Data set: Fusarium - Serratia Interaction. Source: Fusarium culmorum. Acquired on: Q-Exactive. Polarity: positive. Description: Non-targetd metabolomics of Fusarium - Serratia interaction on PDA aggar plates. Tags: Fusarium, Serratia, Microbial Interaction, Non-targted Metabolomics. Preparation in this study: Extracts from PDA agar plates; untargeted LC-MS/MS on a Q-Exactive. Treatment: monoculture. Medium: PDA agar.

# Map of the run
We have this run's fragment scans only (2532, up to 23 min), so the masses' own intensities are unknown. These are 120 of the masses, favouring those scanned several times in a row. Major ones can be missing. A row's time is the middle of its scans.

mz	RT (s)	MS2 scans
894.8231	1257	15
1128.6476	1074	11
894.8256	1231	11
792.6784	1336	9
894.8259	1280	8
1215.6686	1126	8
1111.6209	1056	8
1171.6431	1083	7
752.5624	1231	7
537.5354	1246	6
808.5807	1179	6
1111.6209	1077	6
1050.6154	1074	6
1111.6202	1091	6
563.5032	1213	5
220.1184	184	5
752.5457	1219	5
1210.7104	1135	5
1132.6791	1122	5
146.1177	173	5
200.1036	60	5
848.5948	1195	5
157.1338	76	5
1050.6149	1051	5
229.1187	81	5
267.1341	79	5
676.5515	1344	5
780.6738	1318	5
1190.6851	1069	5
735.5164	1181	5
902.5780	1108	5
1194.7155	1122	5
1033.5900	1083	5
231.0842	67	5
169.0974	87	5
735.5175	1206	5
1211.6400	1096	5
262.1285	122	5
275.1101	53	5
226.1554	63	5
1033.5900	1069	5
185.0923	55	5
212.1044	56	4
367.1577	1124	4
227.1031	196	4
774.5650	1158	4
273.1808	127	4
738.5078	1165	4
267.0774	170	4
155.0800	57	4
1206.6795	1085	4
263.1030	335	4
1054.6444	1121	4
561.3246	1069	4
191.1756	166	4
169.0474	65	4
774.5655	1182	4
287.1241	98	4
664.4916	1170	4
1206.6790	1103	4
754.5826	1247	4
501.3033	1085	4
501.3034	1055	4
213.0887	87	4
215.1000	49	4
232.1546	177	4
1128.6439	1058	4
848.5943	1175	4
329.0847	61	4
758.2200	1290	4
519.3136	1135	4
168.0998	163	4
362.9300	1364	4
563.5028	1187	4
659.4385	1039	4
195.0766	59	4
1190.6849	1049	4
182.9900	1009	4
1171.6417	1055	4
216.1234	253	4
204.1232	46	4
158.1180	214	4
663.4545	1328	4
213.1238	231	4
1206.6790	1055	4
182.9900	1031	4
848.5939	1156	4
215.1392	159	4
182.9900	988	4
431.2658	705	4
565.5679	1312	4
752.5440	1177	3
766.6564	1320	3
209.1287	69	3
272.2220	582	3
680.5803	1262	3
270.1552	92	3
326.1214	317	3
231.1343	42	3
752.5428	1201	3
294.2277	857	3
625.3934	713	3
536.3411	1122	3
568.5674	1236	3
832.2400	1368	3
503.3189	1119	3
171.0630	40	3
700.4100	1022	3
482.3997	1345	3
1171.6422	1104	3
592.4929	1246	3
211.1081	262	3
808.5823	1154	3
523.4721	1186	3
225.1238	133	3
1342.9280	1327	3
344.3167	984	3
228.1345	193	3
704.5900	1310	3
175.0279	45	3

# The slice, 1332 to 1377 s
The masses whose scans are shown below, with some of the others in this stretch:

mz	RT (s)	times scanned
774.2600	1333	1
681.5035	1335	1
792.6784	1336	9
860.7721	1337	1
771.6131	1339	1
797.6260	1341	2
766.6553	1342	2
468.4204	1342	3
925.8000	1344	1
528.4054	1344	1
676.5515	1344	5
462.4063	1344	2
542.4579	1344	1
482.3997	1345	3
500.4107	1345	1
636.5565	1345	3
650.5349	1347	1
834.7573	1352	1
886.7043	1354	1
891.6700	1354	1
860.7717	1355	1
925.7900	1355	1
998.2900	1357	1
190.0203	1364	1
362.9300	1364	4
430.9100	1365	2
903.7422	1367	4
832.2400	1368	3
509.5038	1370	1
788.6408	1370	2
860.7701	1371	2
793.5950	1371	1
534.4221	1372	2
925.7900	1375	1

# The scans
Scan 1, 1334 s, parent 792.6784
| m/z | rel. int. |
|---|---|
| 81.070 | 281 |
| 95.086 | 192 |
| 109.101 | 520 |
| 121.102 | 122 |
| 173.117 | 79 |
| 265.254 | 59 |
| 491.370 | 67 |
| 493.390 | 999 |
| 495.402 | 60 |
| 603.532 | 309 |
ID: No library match. No confident formula. By mass alone: 173.117 C9H17O3+, 121.102 C9H13+, 109.101 C8H13+, 95.086 C7H11+, 81.070 C6H9+.

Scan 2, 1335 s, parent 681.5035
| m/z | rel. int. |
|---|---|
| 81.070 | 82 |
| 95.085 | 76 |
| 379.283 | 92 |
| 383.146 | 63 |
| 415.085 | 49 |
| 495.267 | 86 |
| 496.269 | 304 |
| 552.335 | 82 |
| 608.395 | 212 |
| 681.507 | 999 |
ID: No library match. No confident formula. By mass alone: 95.085 C7H11+, 81.070 C6H9+.

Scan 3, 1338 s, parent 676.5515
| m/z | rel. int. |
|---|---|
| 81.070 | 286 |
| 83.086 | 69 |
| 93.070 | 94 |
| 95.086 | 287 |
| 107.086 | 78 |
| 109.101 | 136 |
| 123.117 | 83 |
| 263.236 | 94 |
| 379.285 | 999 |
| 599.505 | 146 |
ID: Ion formula probably C41H74NO6+.
Assigned peaks: 599.505: C39H67O4+; 379.285: C23H39O4+; 263.236: C18H31O+; 123.117: C9H15+; 109.101: C8H13+; 107.086: C8H11+; 95.086: C7H11+; 93.070: C7H9+; 83.086: C6H11+; 81.070: C6H9+

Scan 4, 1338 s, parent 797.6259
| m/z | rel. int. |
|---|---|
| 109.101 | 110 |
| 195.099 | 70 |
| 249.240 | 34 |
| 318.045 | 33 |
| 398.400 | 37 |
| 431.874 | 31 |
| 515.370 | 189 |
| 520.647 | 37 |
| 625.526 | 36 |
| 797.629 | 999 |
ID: Ion formula probably C48H86NaO7+.
Assigned peaks: 797.629: C48H86NaO7+ (precursor); 515.370: C30H52NaO5+; 195.099: C9H16NaO3+; 109.101: C8H13+

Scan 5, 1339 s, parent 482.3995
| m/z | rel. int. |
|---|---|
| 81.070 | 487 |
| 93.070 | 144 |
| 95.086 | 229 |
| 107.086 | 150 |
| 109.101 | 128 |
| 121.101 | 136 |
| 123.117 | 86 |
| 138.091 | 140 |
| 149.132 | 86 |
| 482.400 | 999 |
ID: Likely formula C32H51NO2 ([M+H]+, ion C32H52NO2+).
Assigned peaks: 482.400: C32H52NO2+ (precursor); 149.132: C11H17+; 138.091: C8H12NO+; 123.117: C9H15+; 121.101: C9H13+; 109.101: C8H13+; 107.086: C8H11+; 95.086: C7H11+; 93.070: C7H9+; 81.070: C6H9+

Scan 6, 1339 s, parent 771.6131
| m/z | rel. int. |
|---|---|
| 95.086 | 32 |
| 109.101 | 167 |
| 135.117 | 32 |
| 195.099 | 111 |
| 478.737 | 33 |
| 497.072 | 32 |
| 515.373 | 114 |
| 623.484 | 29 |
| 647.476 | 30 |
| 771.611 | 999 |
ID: Ion formula probably C46H84NaO7+.
Assigned peaks: 771.611: C46H84NaO7+ (precursor); 623.484: C35H68NaO7+; 515.373: C30H52NaO5+; 195.099: C9H16NaO3+; 135.117: C10H15+; 109.101: C8H13+; 95.086: C7H11+

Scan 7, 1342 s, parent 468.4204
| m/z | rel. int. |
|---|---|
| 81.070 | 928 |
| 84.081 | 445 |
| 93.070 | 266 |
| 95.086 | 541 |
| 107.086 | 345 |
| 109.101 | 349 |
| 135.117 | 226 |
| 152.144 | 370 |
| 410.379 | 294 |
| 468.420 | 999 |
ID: Likely formula C32H53NO ([M+H]+, ion C32H54NO+). Likely class: Prenol lipids.
Assigned peaks: 468.420: C32H54NO+ (precursor); 410.379: C29H48N+; 152.144: C10H18N+; 135.117: C10H15+; 109.101: C8H13+; 107.086: C8H11+; 95.086: C7H11+; 93.070: C7H9+; 84.081: C5H10N+; 81.070: C6H9+

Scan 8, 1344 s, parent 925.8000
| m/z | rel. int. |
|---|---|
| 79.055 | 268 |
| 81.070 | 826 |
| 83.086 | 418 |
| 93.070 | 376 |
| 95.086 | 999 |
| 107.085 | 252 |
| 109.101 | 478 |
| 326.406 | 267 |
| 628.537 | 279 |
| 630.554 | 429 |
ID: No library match. No confident formula. By mass alone: 109.101 C8H13+, 95.086 C7H11+, 93.070 C7H9+, 83.086 C6H11+, 81.070 C6H9+, 79.055 C6H7+.

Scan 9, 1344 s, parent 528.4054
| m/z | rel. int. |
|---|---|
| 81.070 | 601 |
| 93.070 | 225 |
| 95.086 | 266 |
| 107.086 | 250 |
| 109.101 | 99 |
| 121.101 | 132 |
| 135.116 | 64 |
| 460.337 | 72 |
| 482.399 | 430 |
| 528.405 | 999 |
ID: The ion is C33H54NO4+.
Assigned peaks: 528.405: C33H54NO4+ (precursor); 482.399: C32H52NO2+; 135.116: C10H15+; 121.101: C9H13+; 109.101: C8H13+; 107.086: C8H11+; 95.086: C7H11+; 93.070: C7H9+; 81.070: C6H9+

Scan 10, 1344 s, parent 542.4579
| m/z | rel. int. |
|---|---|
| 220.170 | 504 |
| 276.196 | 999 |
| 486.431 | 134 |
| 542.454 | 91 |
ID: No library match. Candidate ion formulas, none certain: C35H60NO3+, score 0.65. Top candidate: [M+H]+ of C35H59NO3. Under C35H60NO3+: fragment formulas: 486.431 C32H56NO2+, 276.196 C17H26NO2+, 220.170 C14H22NO+.

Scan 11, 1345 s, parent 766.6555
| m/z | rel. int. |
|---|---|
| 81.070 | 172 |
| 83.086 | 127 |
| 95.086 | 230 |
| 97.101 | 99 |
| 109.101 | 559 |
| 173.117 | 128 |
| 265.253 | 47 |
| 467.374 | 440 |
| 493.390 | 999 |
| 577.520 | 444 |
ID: Ion formula probably C46H88NO7+.
Assigned peaks: 577.520: C37H69O4+; 493.390: C30H53O5+; 467.374: C28H51O5+; 265.253: C18H33O+; 173.117: C9H17O3+; 109.101: C8H13+; 97.101: C7H13+; 95.086: C7H11+; 83.086: C6H11+; 81.070: C6H9+

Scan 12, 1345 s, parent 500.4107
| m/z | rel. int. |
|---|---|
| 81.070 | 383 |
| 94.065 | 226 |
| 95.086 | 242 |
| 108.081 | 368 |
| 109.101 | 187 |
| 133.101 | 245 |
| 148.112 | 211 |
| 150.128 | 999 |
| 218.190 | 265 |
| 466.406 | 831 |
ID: The ion is C32H54NO3+.
Assigned peaks: 218.190: C15H24N+; 150.128: C10H16N+; 148.112: C10H14N+; 133.101: C10H13+; 109.101: C8H13+; 108.081: C7H10N+; 95.086: C7H11+; 94.065: C6H8N+; 81.070: C6H9+

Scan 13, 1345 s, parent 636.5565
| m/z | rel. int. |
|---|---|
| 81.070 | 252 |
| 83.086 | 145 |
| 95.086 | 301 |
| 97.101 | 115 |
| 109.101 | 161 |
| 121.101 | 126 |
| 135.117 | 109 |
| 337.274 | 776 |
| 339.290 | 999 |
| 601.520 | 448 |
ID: [M+NH4]+ of DG 18:1_18:2, C39H70O5 (rule-based lipid annotation).
Assigned peaks: 601.520: C39H69O4+; 339.290: C21H39O3+; 337.274: C21H37O3+; 135.117: C10H15+; 121.101: C9H13+; 109.101: C8H13+; 97.101: C7H13+; 95.086: C7H11+; 83.086: C6H11+; 81.070: C6H9+

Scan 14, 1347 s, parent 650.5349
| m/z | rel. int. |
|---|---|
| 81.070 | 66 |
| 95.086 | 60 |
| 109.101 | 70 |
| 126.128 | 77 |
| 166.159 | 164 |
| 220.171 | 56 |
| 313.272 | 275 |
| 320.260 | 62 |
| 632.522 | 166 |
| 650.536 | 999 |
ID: Ion formula probably C39H72NO6+.
Assigned peaks: 650.536: C39H72NO6+ (precursor); 320.260: C20H34NO2+; 220.171: C14H22NO+; 166.159: C11H20N+; 126.128: C8H16N+; 109.101: C8H13+; 95.086: C7H11+; 81.070: C6H9+

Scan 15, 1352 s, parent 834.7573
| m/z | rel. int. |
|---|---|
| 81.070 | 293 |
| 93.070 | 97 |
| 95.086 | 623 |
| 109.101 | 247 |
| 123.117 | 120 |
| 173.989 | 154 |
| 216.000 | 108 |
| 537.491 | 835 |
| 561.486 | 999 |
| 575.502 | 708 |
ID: [M+NH4]+ of TG 49:2, C52H96O6 (rule-based lipid annotation).
Assigned peaks: 575.502: C37H67O4+; 561.486: C36H65O4+; 123.117: C9H15+; 109.101: C8H13+; 95.086: C7H11+; 93.070: C7H9+; 81.070: C6H9+

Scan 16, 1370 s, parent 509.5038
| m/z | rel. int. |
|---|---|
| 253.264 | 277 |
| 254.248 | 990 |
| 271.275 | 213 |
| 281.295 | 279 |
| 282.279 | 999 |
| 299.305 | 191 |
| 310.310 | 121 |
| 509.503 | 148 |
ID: Likely formula C32H64N2O2 ([M+H]+, ion C32H65N2O2+).
Assigned peaks: 509.503: C32H65N2O2+ (precursor); 310.310: C20H40NO+; 299.305: C18H39N2O+; 282.279: C18H36NO+; 281.295: C18H37N2+; 271.275: C16H35N2O+; 254.248: C16H32NO+; 253.264: C16H33N2+
Chance of each structure for C32H64N2O2 [M+H]+: 0.50 N-[2-(tetradecanoylamino)ethyl]hexadecanamide, CCCCCCCCCCCCCCCC(=O)NCCNC(=O)CCCCCCCCCCCCC; 0.50 not listed

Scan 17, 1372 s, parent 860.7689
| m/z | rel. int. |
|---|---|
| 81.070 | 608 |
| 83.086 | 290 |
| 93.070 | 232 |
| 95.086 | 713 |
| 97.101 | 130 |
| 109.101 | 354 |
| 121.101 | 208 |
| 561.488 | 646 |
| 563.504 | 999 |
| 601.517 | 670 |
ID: triacylglycerol; TG 51:3; C54H98O6; [M+NH4]+.
Assigned peaks: 563.504: C36H67O4+; 561.488: C36H65O4+; 121.101: C9H13+; 109.101: C8H13+; 97.101: C7H13+; 95.086: C7H11+; 93.070: C7H9+; 83.086: C6H11+; 81.070: C6H9+

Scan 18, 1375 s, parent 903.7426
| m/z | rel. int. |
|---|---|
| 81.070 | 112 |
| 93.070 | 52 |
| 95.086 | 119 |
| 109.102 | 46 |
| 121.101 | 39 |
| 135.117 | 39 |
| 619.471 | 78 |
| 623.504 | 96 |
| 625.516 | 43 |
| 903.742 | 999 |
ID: Likely formula C57H100O6 ([M+Na]+, ion C57H100NaO6+).
Assigned peaks: 903.742: C57H100NaO6+ (precursor); 625.516: C39H70NaO4+; 619.471: C39H64NaO4+; 135.117: C10H15+; 121.101: C9H13+; 109.102: C8H13+; 95.086: C7H11+; 93.070: C7H9+; 81.070: C6H9+

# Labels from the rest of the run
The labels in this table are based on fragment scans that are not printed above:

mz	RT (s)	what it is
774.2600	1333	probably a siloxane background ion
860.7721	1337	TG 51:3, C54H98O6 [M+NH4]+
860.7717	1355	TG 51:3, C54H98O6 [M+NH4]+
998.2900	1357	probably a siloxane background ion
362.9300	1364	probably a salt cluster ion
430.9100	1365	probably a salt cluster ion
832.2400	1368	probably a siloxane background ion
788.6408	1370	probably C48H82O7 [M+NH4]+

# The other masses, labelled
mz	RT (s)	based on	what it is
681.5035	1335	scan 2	no label
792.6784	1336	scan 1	no label
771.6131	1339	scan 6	tentatively C46H84NaO7+
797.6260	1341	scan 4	tentatively C48H86NaO7+
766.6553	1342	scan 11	tentatively C46H88NO7+
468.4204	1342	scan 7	probably C32H53NO [M+H]+
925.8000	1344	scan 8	no label
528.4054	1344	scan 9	C33H54NO4+
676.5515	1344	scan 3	tentatively C41H74NO6+
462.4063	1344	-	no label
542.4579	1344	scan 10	no label
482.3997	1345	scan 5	probably C32H51NO2 [M+H]+
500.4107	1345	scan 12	C32H54NO3+
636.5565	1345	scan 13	DG 18:1_18:2, C39H70O5 [M+NH4]+
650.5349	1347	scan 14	tentatively C39H72NO6+
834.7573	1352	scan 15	TG 49:2, C52H96O6 [M+NH4]+
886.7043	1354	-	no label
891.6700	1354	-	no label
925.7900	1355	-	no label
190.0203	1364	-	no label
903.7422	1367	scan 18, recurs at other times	probably C57H100O6 [M+Na]+ (perhaps background, or a peak's tail)
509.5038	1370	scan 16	probably C32H64N2O2 [M+H]+
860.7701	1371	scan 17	TG 51:3, C54H98O6 [M+NH4]+
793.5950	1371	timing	probably [M+Na]+ of the molecule that gives 788.6408 (C48H82O7)
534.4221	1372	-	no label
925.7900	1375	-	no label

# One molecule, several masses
- At 1370 s, 2 masses probably come from one molecule, C48H82O7: 788.6408 [M+NH4]+ and 793.5950 [M+Na]+.